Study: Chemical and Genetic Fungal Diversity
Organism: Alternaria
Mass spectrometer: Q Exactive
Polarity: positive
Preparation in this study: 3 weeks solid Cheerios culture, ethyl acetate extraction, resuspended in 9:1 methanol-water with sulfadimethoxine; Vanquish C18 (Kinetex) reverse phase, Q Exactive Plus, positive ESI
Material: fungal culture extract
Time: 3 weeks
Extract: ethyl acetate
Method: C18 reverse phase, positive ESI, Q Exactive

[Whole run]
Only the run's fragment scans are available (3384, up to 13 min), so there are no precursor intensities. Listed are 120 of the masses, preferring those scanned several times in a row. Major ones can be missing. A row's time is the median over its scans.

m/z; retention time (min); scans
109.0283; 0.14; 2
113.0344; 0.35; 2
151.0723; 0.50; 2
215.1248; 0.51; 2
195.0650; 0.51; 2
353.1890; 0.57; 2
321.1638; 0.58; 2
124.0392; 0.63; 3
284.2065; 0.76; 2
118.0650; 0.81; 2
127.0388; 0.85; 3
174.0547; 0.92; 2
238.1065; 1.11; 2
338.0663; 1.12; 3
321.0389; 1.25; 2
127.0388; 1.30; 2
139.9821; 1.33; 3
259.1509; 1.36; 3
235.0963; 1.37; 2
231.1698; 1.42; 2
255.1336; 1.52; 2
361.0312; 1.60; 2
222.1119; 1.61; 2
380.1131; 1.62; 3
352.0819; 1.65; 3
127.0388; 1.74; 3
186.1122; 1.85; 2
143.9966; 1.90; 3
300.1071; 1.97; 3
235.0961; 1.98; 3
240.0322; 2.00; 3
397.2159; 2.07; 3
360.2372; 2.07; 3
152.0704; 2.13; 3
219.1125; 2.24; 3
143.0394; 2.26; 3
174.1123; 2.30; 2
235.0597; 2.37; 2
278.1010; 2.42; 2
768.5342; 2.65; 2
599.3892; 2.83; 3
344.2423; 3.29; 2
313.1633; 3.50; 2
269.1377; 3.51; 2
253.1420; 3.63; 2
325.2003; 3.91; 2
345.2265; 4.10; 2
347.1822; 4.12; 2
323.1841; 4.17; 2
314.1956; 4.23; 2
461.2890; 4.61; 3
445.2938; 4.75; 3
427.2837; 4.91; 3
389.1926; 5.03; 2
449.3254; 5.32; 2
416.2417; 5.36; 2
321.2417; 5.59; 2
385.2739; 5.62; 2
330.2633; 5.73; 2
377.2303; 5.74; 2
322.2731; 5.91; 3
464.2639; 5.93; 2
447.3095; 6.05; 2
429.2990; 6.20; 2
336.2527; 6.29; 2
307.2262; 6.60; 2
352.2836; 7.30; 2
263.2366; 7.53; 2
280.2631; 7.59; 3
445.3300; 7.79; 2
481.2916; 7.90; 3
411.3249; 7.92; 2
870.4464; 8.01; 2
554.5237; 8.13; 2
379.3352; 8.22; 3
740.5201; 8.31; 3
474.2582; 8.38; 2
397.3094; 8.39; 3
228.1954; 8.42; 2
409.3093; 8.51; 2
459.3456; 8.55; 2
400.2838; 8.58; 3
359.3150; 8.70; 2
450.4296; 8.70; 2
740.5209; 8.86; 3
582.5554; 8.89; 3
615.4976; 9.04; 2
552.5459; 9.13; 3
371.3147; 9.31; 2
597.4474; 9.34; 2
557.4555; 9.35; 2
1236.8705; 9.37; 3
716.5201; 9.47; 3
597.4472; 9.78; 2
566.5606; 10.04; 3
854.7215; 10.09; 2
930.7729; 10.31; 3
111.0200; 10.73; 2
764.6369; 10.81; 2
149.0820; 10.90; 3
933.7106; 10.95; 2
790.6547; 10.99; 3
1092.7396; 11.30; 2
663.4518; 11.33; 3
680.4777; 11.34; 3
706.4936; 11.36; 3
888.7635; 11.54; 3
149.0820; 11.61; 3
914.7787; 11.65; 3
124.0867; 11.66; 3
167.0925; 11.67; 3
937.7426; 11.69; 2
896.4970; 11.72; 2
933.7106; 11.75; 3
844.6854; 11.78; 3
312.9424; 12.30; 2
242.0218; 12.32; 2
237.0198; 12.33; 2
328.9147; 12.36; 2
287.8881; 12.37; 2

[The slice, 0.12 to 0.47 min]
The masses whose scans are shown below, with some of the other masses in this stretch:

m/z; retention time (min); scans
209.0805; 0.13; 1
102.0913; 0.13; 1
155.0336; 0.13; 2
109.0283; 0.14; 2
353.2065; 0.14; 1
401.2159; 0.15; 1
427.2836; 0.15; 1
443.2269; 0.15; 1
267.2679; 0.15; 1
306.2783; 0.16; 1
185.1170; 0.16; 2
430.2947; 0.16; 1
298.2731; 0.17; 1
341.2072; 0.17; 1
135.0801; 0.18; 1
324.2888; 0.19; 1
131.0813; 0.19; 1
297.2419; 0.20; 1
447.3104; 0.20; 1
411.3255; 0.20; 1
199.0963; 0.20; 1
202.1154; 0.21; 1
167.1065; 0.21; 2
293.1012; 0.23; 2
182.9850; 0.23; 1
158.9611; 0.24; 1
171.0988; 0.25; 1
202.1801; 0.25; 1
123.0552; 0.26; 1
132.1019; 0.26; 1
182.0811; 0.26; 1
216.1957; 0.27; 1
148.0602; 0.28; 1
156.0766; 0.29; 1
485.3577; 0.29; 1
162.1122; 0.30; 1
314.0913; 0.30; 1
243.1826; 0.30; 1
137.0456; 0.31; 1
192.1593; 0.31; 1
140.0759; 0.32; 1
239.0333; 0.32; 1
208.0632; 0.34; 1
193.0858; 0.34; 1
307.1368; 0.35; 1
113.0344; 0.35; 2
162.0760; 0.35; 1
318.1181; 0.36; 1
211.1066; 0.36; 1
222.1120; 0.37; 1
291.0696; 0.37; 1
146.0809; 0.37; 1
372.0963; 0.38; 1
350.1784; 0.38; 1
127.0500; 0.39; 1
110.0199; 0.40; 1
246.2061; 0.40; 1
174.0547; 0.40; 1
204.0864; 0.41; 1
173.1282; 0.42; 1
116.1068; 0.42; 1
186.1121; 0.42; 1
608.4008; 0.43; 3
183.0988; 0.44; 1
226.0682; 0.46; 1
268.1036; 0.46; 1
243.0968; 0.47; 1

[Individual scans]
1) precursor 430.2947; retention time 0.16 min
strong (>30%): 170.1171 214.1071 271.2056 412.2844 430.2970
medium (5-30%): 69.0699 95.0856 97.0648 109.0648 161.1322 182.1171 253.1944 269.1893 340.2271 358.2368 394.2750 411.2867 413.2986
C26H39NO4, [M+H]+: O=C(c1c(O)c(C(C)CC)n(C)c1O)C1C2C(C)CC(C)CC2C=CC1C1(C)OC1C or an isomer (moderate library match).
Assigned peaks: 430.2970 precursor | 412.2844 C26H38NO3+ (H2O lost) | 358.2368 C22H32NO3+ (C4H8O lost) | 340.2271 C22H30NO2+ (C4H10O2 lost) | 214.1071 C10H16NO4+ | 182.1171 C10H16NO2+ | 170.1171 C9H16NO2+ | 161.1322 C12H17+ | 97.0648 C6H9O+ | 95.0856 C7H11+ | 69.0699 C5H9+

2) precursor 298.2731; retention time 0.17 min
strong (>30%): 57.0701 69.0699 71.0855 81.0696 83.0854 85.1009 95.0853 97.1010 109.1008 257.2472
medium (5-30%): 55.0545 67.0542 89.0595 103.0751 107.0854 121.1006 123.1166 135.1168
Ion formula C18H36NO2+; adduct and structure open.
Assigned peaks: 257.2472 C16H33O2+ (C2H3N lost) | 135.1168 C10H15+ | 123.1166 C9H15+ (C9H21NO2 lost) | 109.1008 C8H13+ (C10H23NO2 lost) | 107.0854 C8H11+ | 103.0751 C5H11O2+ (C13H25N lost) | 97.1010 C7H13+ | 95.0853 C7H11+ | 85.1009 C6H13+ | 83.0854 C6H11+ | 81.0696 C6H9+ | 71.0855 C5H11+ | 69.0699 C5H9+ | 67.0542 C5H7+ | 57.0701 C4H9+ | 55.0545 C4H7+

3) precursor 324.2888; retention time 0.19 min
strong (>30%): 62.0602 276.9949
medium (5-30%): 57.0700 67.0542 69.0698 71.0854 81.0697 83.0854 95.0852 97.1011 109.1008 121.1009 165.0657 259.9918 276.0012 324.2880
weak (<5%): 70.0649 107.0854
N-acylethanolamine; NAE 18:2; C20H37NO2; [M+H]+. Double-bond position and branching are not determined.
Assigned peaks: 324.2880 precursor | 109.1008 C8H13+ | 97.1011 C7H13+ | 95.0852 C7H11+ | 83.0854 C6H11+ | 81.0697 C6H9+ | 71.0854 C5H11+ | 70.0649 C4H8N+ | 69.0698 C5H9+ | 67.0542 C5H7+ | 62.0602 C2H8NO+ | 57.0700 C4H9+

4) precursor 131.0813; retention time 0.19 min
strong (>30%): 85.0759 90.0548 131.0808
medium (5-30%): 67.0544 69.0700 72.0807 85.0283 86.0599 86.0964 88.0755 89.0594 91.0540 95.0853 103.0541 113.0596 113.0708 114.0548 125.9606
Ion formula C5H11N2O2+; adduct and structure open.
Assigned peaks: 131.0808 precursor | 114.0548 C5H8NO2+ (NH3 lost) | 113.0708 C5H9N2O+ (H2O lost) | 90.0548 C3H8NO2+ (C2H3N lost) | 89.0594 C4H9O2+ (CH2N2 lost) | 88.0755 C4H10NO+ (HNCO lost) | 86.0599 C4H8NO+ (CH3NO lost) | 85.0759 C4H9N2+ (CH2O2 lost) | 85.0283 C4H5O2+ (CH6N2 lost) | 72.0807 C4H10N+ (CHNO2 lost)

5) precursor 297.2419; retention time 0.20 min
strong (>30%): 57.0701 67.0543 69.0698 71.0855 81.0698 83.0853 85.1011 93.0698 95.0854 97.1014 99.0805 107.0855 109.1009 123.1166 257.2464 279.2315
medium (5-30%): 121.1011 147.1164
Ion formula C18H33O3+; adduct and structure open.
Assigned peaks: 279.2315 C18H31O2+ (H2O lost) | 147.1164 C11H15+ | 123.1166 C9H15+ (C9H18O3 lost) | 109.1009 C8H13+ (C10H20O3 lost) | 107.0855 C8H11+ (C10H22O3 lost) | 99.0805 C6H11O+ (C12H22O2 lost) | 97.1014 C7H13+ | 95.0854 C7H11+ | 93.0698 C7H9+ | 85.1011 C6H13+ | 83.0853 C6H11+ | 81.0698 C6H9+ | 71.0855 C5H11+ | 69.0698 C5H9+ | 67.0543 C5H7+ | 57.0701 C4H9+

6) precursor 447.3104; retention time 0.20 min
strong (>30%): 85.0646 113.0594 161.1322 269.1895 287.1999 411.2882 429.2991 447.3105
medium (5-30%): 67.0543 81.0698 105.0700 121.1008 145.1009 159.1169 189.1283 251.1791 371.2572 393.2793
Ion formula C27H43O5+; adduct and structure open. Likely class: Steroids and steroid derivatives.
Assigned peaks: 447.3105 precursor | 429.2991 C27H41O4+ (H2O lost) | 411.2882 C27H39O3+ (2 H2O lost) | 393.2793 C27H37O2+ (3 H2O lost) | 371.2572 C24H35O3+ (C3H8O2 lost) | 287.1999 C19H27O2+ (C8H16O3 lost) | 269.1895 C19H25O+ (C8H18O4 lost) | 161.1322 C12H17+ | 159.1169 C12H15+ | 145.1009 C11H13+ | 113.0594 C6H9O2+ | 105.0700 C8H9+ | 85.0646 C5H9O+ | 81.0698 C6H9+ | 67.0543 C5H7+

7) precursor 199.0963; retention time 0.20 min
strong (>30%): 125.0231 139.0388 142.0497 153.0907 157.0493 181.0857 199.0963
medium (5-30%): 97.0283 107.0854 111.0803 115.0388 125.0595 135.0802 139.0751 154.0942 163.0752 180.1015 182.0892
Likely formula C10H14O4 ([M+H]+, ion C10H15O4+).
Assigned peaks: 199.0963 precursor | 181.0857 C10H13O3+ (H2O lost) | 163.0752 C10H11O2+ (2 H2O lost) | 157.0493 C7H9O4+ (C3H6 lost) | 153.0907 C9H13O2+ (CH2O2 lost) | 139.0751 C8H11O2+ (C2H4O2 lost) | 139.0388 C7H7O3+ (C3H8O lost) | 135.0802 C9H11O+ (CH2O2 + H2O lost) | 125.0595 C7H9O2+ (C3H6O2 lost) | 125.0231 C6H5O3+ (C4H10O lost) | 115.0388 C5H7O3+ (C5H8O lost) | 111.0803 C7H11O+ (C3H4O3 lost) | 107.0854 C8H11+ (C2H4O4 lost) | 97.0283 C5H5O2+ (C5H10O2 lost)

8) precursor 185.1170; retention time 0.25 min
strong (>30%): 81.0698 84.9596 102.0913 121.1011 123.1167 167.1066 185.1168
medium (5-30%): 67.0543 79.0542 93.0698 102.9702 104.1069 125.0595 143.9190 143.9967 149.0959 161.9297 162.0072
Likely formula C10H16O3 ([M+H]+, ion C10H17O3+).
Assigned peaks: 185.1168 precursor | 167.1066 C10H15O2+ (H2O lost) | 149.0959 C10H13O+ (2 H2O lost) | 125.0595 C7H9O2+ (C3H8O lost) | 123.1167 C9H15+ (CH2O3 lost) | 93.0698 C7H9+ (C3H8O3 lost) | 81.0698 C6H9+ (C4H8O3 lost) | 79.0542 C6H7+ (C4H10O3 lost) | 67.0543 C5H7+ (C5H10O3 lost)

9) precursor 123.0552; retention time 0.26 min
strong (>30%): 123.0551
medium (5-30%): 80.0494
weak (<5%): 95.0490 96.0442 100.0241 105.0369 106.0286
Best structure, with high confidence: Nicotinamide, NC(=O)c1cccnc1 (C6H6N2O, [M+H]+). Likely class: Pyridines and derivatives.
Assigned peaks: 123.0551 precursor | 106.0286 C6H4NO+ (NH3 lost) | 96.0442 C5H6NO+ (HCN lost) | 80.0494 C5H6N+ (HNCO lost)
Chance of each structure for C6H6N2O [M+H]+: Nicotinamide, NC(=O)c1cccnc1 (0.93) | none of these (0.07)

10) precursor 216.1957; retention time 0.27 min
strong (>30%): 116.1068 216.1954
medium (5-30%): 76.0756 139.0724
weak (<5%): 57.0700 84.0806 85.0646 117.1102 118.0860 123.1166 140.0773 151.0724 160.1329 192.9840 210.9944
Likely formula C12H25NO2 ([M+H]+, ion C12H26NO2+).
Assigned peaks: 216.1954 precursor | 123.1166 C9H15+ | 118.0860 C5H12NO2+ (C7H14 lost) | 116.1068 C6H14NO+ (C6H12O lost) | 85.0646 C5H9O+ (C7H17NO lost) | 76.0756 C3H10NO+ (C9H16O lost)

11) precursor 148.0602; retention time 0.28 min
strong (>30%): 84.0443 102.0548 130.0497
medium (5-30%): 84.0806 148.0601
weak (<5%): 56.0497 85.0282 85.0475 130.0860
glutamic acid, C5H9NO4, [M+H]+, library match (level 2). SMILES NC(CCC(=O)O)C(=O)O. Class: Organic acids and derivatives / Carboxylic acids and derivatives.
Assigned peaks: 148.0601 precursor | 130.0497 C5H8NO3+ (H2O lost) | 102.0548 C4H8NO2+ (CH2O2 lost) | 85.0282 C4H5O2+ (CH5NO2 lost) | 84.0443 C4H6NO+ (CH2O2 + H2O lost) | 56.0497 C3H6N+ (C2H4O4 lost)

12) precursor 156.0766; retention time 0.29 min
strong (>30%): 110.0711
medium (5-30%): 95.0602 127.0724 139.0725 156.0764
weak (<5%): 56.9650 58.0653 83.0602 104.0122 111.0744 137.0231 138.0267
Likely formula C6H9N3O2 ([M+H]+, ion C6H10N3O2+).
Assigned peaks: 156.0764 precursor | 110.0711 C5H8N3+ (CH2O2 lost) | 95.0602 C5H7N2+ (CH3NO2 lost)
Chance of each structure for C6H9N3O2 [M+H]+: histidine, NC(Cc1c[nH]cn1)C(=O)O (0.47) | none of these (0.53)

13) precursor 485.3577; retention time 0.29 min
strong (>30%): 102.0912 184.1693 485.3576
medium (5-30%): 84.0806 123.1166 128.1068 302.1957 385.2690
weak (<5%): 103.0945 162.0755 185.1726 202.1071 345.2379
Likely formula C26H48N2O6 ([M+H]+, ion C26H49N2O6+). Likely class: Piperidines.
Assigned peaks: 485.3576 precursor | 385.2690 C20H37N2O5+ (C6H12O lost) | 302.1957 C15H28NO5+ (C11H21NO lost) | 202.1071 C9H16NO4+ | 184.1693 C11H22NO+ | 128.1068 C7H14NO+ | 123.1166 C9H15+ | 102.0912 C5H12NO+ | 84.0806 C5H10N+
Chance of each structure for C26H48N2O6 [M+H]+: CC1(C)CC(OC(=O)CCC(=O)OC2CC(C)(C)N(CCO)C(C)(C)C2)CC(C)(C)N1CCO (0.49) | CCON1C(C)(C)CC(OC(=O)CCC(=O)OC2CC(C)(C)N(OCC)C(C)(C)C2)CC1(C)C (0.05) | none of these (0.46)

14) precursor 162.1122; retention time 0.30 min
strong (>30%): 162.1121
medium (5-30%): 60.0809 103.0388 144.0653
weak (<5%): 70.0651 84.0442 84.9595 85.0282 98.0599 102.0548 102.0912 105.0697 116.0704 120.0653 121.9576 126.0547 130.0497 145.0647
Ion formula C7H16NO3+; adduct and structure open.
Assigned peaks: 162.1121 precursor | 120.0653 C4H10NO3+ (C3H6 lost) | 116.0704 C5H10NO2+ (C2H6O lost) | 103.0388 C4H7O3+ (C3H9N lost) | 102.0912 C5H12NO+ (C2H4O2 lost) | 102.0548 C4H8NO2+ (C3H8O lost) | 98.0599 C5H8NO+ | 85.0282 C4H5O2+ | 84.0442 C4H6NO+ | 70.0651 C4H8N+ (C3H8O3 lost) | 60.0809 C3H10N+ (C4H6O3 lost)

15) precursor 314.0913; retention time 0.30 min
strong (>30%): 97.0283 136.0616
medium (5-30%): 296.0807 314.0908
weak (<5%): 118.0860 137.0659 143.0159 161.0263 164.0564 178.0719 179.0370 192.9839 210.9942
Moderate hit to 5'-Deoxy-5'-(methylsulfinyl)adenosine, CS(=O)CC1OC(n2cnc3c(N)ncnc32)C(O)C1O; C11H15N5O4S as [M+H]+. The formula is firmer than the structure. Class: 5'-deoxyribonucleosides.
Assigned peaks: 314.0908 precursor | 178.0719 C7H8N5O+ (C4H8O3S lost) | 164.0564 C6H6N5O+ (C5H10O3S lost) | 143.0159 C6H7O2S+ (C5H9N5O2 lost) | 136.0616 C5H6N5+ (C6H10O4S lost) | 97.0283 C5H5O2+

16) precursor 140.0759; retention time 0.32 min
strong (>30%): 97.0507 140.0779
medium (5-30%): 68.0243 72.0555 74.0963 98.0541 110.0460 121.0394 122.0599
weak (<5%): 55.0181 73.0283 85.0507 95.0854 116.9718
Likely formula C4H6N6 ([M+H]+, ion C4H7N6+). The selected precursor is its M+1 isotope peak.

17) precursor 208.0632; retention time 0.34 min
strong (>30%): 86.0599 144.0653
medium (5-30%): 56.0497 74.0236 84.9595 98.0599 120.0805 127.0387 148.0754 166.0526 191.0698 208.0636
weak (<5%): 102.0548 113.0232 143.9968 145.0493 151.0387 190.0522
Likely formula C7H13NO4S ([M+H]+, ion C7H14NO4S+). Likely class: Carboxylic acids and derivatives.
Assigned peaks: 208.0636 precursor | 166.0526 C5H12NO3S+ (C2H2O lost) | 145.0493 C6H9O4+ (CH5NS lost) | 144.0653 C6H10NO3+ (CH4OS lost) | 127.0387 C6H7O3+ | 113.0232 C5H5O3+ | 98.0599 C5H8NO+ (C2H6O3S lost) | 86.0599 C4H8NO+ (C3H6O3S lost) | 74.0236 C2H4NO2+ (C5H10O2S lost) | 56.0497 C3H6N+ (C4H8O4S lost)
Chance of each structure for C7H13NO4S [M+H]+: N-Acetylmethionine sulfoxide, CC(=O)NC(CCS(C)=O)C(=O)O (0.19) | none of these (0.81)

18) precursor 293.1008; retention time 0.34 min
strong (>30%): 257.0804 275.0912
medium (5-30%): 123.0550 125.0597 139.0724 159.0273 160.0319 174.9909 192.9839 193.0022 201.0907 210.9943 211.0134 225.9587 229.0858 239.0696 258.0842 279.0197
Ion formula C15H17O6+; adduct and structure open.
Assigned peaks: 275.0912 C15H15O5+ (H2O lost) | 257.0804 C15H13O4+ (2 H2O lost) | 239.0696 C15H11O3+ (3 H2O lost) | 229.0858 C14H13O3+ (CH2O2 + H2O lost) | 201.0907 C13H13O2+ (C2H4O4 lost) | 125.0597 C7H9O2+ (C8H8O4 lost)
Chance of each structure for C15H16O6 [M+H]+: Altenuene, COc1cc(O)c2c(c1)C1=CC(O)C(O)CC1(C)OC2=O (0.26) | none of these (0.74)

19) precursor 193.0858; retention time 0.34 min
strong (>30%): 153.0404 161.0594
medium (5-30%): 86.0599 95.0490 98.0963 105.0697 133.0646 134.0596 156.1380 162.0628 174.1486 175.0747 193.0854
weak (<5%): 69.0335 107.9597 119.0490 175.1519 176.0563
Ion formula C11H13O3+; adduct and structure open.
Assigned peaks: 193.0854 precursor | 175.0747 C11H11O2+ (H2O lost) | 161.0594 C10H9O2+ (CH4O lost) | 133.0646 C9H9O+ (C2H4O2 lost) | 119.0490 C8H7O+ (C3H6O2 lost) | 105.0697 C8H9+ (C3H4O3 lost) | 95.0490 C6H7O+ (C5H6O2 lost) | 69.0335 C4H5O+ (C7H8O2 lost)

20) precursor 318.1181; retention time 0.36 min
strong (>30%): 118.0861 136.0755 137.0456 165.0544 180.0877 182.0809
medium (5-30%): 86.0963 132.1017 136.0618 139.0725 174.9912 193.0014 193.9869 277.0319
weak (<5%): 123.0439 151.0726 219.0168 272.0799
Fragments with one fitting formula: 137.0456 C5H5N4O+, 136.0755 C8H10NO+, 136.0618 C5H6N5+, 132.1017 C6H14NO2+, 118.0861 C5H12NO2+, 86.0963 C5H12N+. Possible markers: 136.0755 (tyrosine immonium). Formula: undetermined. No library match.

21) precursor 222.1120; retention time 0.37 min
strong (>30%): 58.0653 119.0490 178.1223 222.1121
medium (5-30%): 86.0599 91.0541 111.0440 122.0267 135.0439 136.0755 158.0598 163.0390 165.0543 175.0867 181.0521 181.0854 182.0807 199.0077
Ion formula C12H16NO3+; adduct and structure open.
Assigned peaks: 222.1121 precursor | 182.0807 C9H12NO3+ (C3H4 lost) | 181.0854 C10H13O3+ (C2H3N lost) | 178.1223 C11H16NO+ (CO2 lost) | 165.0543 C9H9O3+ (C3H7N lost) | 163.0390 C9H7O3+ (C3H9N lost) | 158.0598 C10H8NO+ | 136.0755 C8H10NO+ (C4H6O2 lost) | 135.0439 C8H7O2+ (C4H9NO lost) | 119.0490 C8H7O+ (C4H9NO2 lost) | 111.0440 C6H7O2+ (C6H9NO lost) | 91.0541 C7H7+ (C5H9NO3 lost) | 86.0599 C4H8NO+ (C8H8O2 lost) | 58.0653 C3H8N+ (C9H8O3 lost)

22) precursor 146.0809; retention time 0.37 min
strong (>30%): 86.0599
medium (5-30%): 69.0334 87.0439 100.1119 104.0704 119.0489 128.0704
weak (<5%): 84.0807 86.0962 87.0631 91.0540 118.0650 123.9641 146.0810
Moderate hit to 4-acetamidobutanoate, CC(=O)NCCCC(=O)O; C6H11NO3 as [M+H]+. The formula is firmer than the structure. (Organic acids and derivatives / Carboxylic acids and derivatives).
Assigned peaks: 146.0810 precursor | 104.0704 C4H10NO2+ (C2H2O lost) | 87.0439 C4H7O2+ (C2H5NO lost) | 86.0599 C4H8NO+ (C2H4O2 lost) | 69.0334 C4H5O+ (C2H7NO2 lost)

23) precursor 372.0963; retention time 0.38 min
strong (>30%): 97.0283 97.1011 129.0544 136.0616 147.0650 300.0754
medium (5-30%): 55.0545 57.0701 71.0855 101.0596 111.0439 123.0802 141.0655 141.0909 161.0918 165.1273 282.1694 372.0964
Likely formula C13H17N5O6S ([M+H]+, ion C13H18N5O6S+). Likely class: 5'-deoxyribonucleosides.
Assigned peaks: 372.0964 precursor | 300.0754 C10H14N5O4S+ (C3H4O2 lost) | 161.0918 C6H13N2O3+ | 147.0650 C6H11O4+ | 141.0909 C8H13O2+ | 141.0655 C6H9N2O2+ | 136.0616 C5H6N5+ | 129.0544 C6H9O3+ | 123.0802 C8H11O+ | 111.0439 C6H7O2+ | 101.0596 C5H9O2+ | 97.1011 C7H13+ | 97.0283 C5H5O2+ | 71.0855 C5H11+ | 57.0701 C4H9+ | 55.0545 C4H7+
Chance of each structure for C13H17N5O6S [M+H]+: Nc1ncnc2c1ncn2C1OC(CS(=O)CCC(=O)O)C(O)C1O (in silico) (0.12) | none of these (0.88)

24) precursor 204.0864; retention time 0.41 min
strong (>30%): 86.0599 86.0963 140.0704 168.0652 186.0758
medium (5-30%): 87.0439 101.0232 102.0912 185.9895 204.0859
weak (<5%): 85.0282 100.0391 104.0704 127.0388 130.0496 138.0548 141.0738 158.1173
Likely formula C8H13NO5 ([M+H]+, ion C8H14NO5+). Likely class: Carboxylic acids and derivatives.
Assigned peaks: 204.0859 precursor | 186.0758 C8H12NO4+ (H2O lost) | 168.0652 C8H10NO3+ (2 H2O lost) | 140.0704 C7H10NO2+ (CH2O2 + H2O lost) | 138.0548 C7H8NO2+ | 130.0496 C5H8NO3+ (C3H6O2 lost) | 127.0388 C6H7O3+ (C2H7NO2 lost) | 104.0704 C4H10NO2+ (C4H4O3 lost) | 102.0912 C5H12NO+ (C3H2O4 lost) | 101.0232 C4H5O3+ (C4H9NO2 lost) | 100.0391 C4H6NO2+ (C4H8O3 lost) | 87.0439 C4H7O2+ (C4H7NO3 lost) | 86.0963 C5H12N+ (C3H2O5 lost) | 86.0599 C4H8NO+ (C4H6O4 lost) | 85.0282 C4H5O2+ (C4H9NO3 lost)
Chance of each structure for C8H13NO5 [M+H]+: 4-(3-carboxypropylamino)-4-oxobutanoic acid, O=C(O)CCCNC(=O)CCC(=O)O (in silico) (0.18) | none of these (0.82)

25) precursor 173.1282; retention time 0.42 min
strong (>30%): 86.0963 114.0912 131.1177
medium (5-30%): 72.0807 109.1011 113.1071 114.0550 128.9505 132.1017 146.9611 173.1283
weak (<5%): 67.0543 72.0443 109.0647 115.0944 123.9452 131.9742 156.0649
Tentative: N-(4-acetamidobutyl)acetamide (C8H16N2O2, [M+H]+), CC(=O)NCCCCNC(C)=O, or a close isomer. Compound class: Carboxylic acids and derivatives.
Assigned peaks: 173.1283 precursor | 132.1017 C6H14NO2+ (C2H3N lost) | 131.1177 C6H15N2O+ (C2H2O lost) | 114.0912 C6H12NO+ (C2H5NO lost) | 114.0550 C5H8NO2+ (C3H9N lost) | 113.1071 C6H13N2+ (C2H4O2 lost) | 86.0963 C5H12N+ (C3H5NO2 lost) | 72.0807 C4H10N+ (C4H7NO2 lost) | 72.0443 C3H6NO+ (C5H11NO lost)

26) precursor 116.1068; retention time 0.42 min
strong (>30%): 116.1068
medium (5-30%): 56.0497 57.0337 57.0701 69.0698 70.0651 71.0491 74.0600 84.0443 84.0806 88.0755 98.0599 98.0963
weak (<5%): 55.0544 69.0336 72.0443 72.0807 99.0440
Ion formula C6H14NO+; adduct and structure open. May be an in-source fragment.
Assigned peaks: 116.1068 precursor | 98.0963 C6H12N+ (H2O lost) | 88.0755 C4H10NO+ (C2H4 lost) | 84.0806 C5H10N+ (CH4O lost) | 74.0600 C3H8NO+ (C3H6 lost) | 72.0807 C4H10N+ (C2H4O lost) | 72.0443 C3H6NO+ (C3H8 lost) | 71.0491 C4H7O+ (C2H7N lost) | 70.0651 C4H8N+ (C2H6O lost) | 69.0698 C5H9+ (CH5NO lost) | 57.0701 C4H9+ (C2H5NO lost) | 57.0337 C3H5O+ (C3H9N lost) | 56.0497 C3H6N+ (C3H8O lost) | 55.0544 C4H7+ (C2H7NO lost)

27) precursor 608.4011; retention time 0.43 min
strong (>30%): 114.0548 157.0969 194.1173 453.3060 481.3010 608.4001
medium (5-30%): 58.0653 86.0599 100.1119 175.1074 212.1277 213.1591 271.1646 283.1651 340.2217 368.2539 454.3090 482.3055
Likely formula C31H53N5O7 ([M+H]+, ion C31H54N5O7+). Likely class: Peptidomimetics.
Assigned peaks: 608.4001 precursor | 481.3010 C24H41N4O6+ (C7H13NO lost) | 453.3060 C23H41N4O5+ (C8H13NO2 lost) | 368.2539 C19H34N3O4+ | 340.2217 C17H30N3O4+ | 283.1651 C14H23N2O4+ | 271.1646 C13H23N2O4+ | 213.1591 C11H21N2O2+ | 212.1277 C11H18NO3+ | 194.1173 C11H16NO2+ | 175.1074 C7H15N2O3+ | 157.0969 C7H13N2O2+ | 114.0548 C5H8NO2+ | 100.1119 C6H14N+ | 86.0599 C4H8NO+ | 58.0653 C3H8N+
Chance of each structure for C31H53N5O7 [M+H]+: CCC(C)C1NC(=O)C2CCCN2C(=O)C(C(C)CC)OC(=O)CCNC(=O)C(C)N(C)C(=O)C(C(C)CC)N(C)C1=O (0.07) | CCC(C)C1N=C(O)C2CCCN2C(=O)C(CC(C)C)OC(=O)CCN=C(O)C(C)N(C)C(=O)C(C(C)CC)N(C)C1=O (0.06) | none of these (0.87)

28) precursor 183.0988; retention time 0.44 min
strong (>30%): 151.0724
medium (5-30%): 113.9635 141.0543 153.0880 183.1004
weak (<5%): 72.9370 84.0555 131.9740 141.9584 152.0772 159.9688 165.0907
Ion formula C6H11N6O+; adduct and structure open. May be an in-source fragment.

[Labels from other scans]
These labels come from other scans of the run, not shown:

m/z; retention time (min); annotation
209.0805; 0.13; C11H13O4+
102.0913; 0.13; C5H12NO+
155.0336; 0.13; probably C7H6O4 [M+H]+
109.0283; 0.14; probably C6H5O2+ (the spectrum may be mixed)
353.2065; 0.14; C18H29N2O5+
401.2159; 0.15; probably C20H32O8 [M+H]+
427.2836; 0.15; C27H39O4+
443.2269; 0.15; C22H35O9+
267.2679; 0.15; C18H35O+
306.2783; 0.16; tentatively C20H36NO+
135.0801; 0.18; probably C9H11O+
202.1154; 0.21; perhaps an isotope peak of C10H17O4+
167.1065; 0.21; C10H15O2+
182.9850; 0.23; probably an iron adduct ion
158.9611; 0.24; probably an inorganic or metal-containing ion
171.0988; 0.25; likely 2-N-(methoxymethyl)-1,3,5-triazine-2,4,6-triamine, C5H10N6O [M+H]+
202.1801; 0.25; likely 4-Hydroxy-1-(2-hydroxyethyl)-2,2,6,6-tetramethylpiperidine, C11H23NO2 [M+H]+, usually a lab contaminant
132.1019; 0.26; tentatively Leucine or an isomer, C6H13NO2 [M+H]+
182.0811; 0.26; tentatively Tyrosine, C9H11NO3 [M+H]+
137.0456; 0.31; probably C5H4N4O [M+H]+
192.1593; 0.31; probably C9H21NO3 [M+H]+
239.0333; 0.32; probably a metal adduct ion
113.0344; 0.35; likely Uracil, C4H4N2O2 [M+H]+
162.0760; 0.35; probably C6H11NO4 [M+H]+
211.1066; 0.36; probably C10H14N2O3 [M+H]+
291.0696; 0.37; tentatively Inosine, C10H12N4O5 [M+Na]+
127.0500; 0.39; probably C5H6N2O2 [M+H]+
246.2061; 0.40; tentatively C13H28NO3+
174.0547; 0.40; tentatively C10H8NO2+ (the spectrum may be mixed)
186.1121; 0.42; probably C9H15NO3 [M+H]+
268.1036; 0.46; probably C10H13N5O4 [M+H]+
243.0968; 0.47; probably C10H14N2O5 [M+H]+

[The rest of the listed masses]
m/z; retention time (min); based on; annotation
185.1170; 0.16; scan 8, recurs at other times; probably C10H16O3 [M+H]+ (perhaps background, or a peak's tail)
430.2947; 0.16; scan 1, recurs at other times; tentatively CCC(C)c1c(O)c(C(=O)C2C3C(C)CC(C)CC3C=CC2C2(C)OC2C)c(O)n1C or an isomer, C26H39NO4 [M+H]+ (perhaps background, or a peak's tail)
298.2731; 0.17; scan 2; C18H36NO2+
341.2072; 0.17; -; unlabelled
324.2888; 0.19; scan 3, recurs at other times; NAE 18:2, C20H37NO2 [M+H]+ (perhaps background, or a peak's tail)
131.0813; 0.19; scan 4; C5H11N2O2+
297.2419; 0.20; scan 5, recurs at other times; C18H33O3+ (perhaps background, or a peak's tail)
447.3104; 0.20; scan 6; C27H43O5+
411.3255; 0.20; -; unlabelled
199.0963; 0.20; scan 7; probably C10H14O4 [M+H]+
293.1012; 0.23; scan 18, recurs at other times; C15H17O6+ (perhaps background, or a peak's tail)
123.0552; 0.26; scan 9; Nicotinamide, C6H6N2O [M+H]+
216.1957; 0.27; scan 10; probably C12H25NO2 [M+H]+
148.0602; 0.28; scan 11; putatively glutamic acid, C5H9NO4 [M+H]+
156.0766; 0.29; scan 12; probably C6H9N3O2 [M+H]+
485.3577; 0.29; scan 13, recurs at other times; probably C26H48N2O6 [M+H]+ (perhaps background, or a peak's tail)
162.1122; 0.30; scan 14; C7H16NO3+
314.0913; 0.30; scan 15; tentatively 5'-Deoxy-5'-(methylsulfinyl)adenosine or an isomer, C11H15N5O4S [M+H]+
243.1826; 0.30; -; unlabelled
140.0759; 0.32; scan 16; perhaps an isotope peak of C4H7N6+
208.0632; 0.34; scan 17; probably C7H13NO4S [M+H]+
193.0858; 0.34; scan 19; C11H13O3+
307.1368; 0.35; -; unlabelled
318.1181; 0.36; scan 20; unlabelled
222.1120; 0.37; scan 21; C12H16NO3+
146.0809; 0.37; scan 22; tentatively 4-acetamidobutanoate or an isomer, C6H11NO3 [M+H]+
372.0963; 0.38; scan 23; probably C13H17N5O6S [M+H]+
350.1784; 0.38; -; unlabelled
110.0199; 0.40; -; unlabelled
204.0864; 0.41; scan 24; probably C8H13NO5 [M+H]+
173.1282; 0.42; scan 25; tentatively N-(4-acetamidobutyl)acetamide or an isomer, C8H16N2O2 [M+H]+
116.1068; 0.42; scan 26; C6H14NO+
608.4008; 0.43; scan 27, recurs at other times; probably C31H53N5O7 [M+H]+ (perhaps background, or a peak's tail)
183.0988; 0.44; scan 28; probably C6H11N6O+
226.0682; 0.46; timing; probably [M+Na]+ of the molecule that gives 204.0864 (C8H13NO5)

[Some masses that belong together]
- At 0.41 min, 2 masses probably come from one molecule, C8H13NO5: 204.0864 [M+H]+ and 226.0682 [M+Na]+.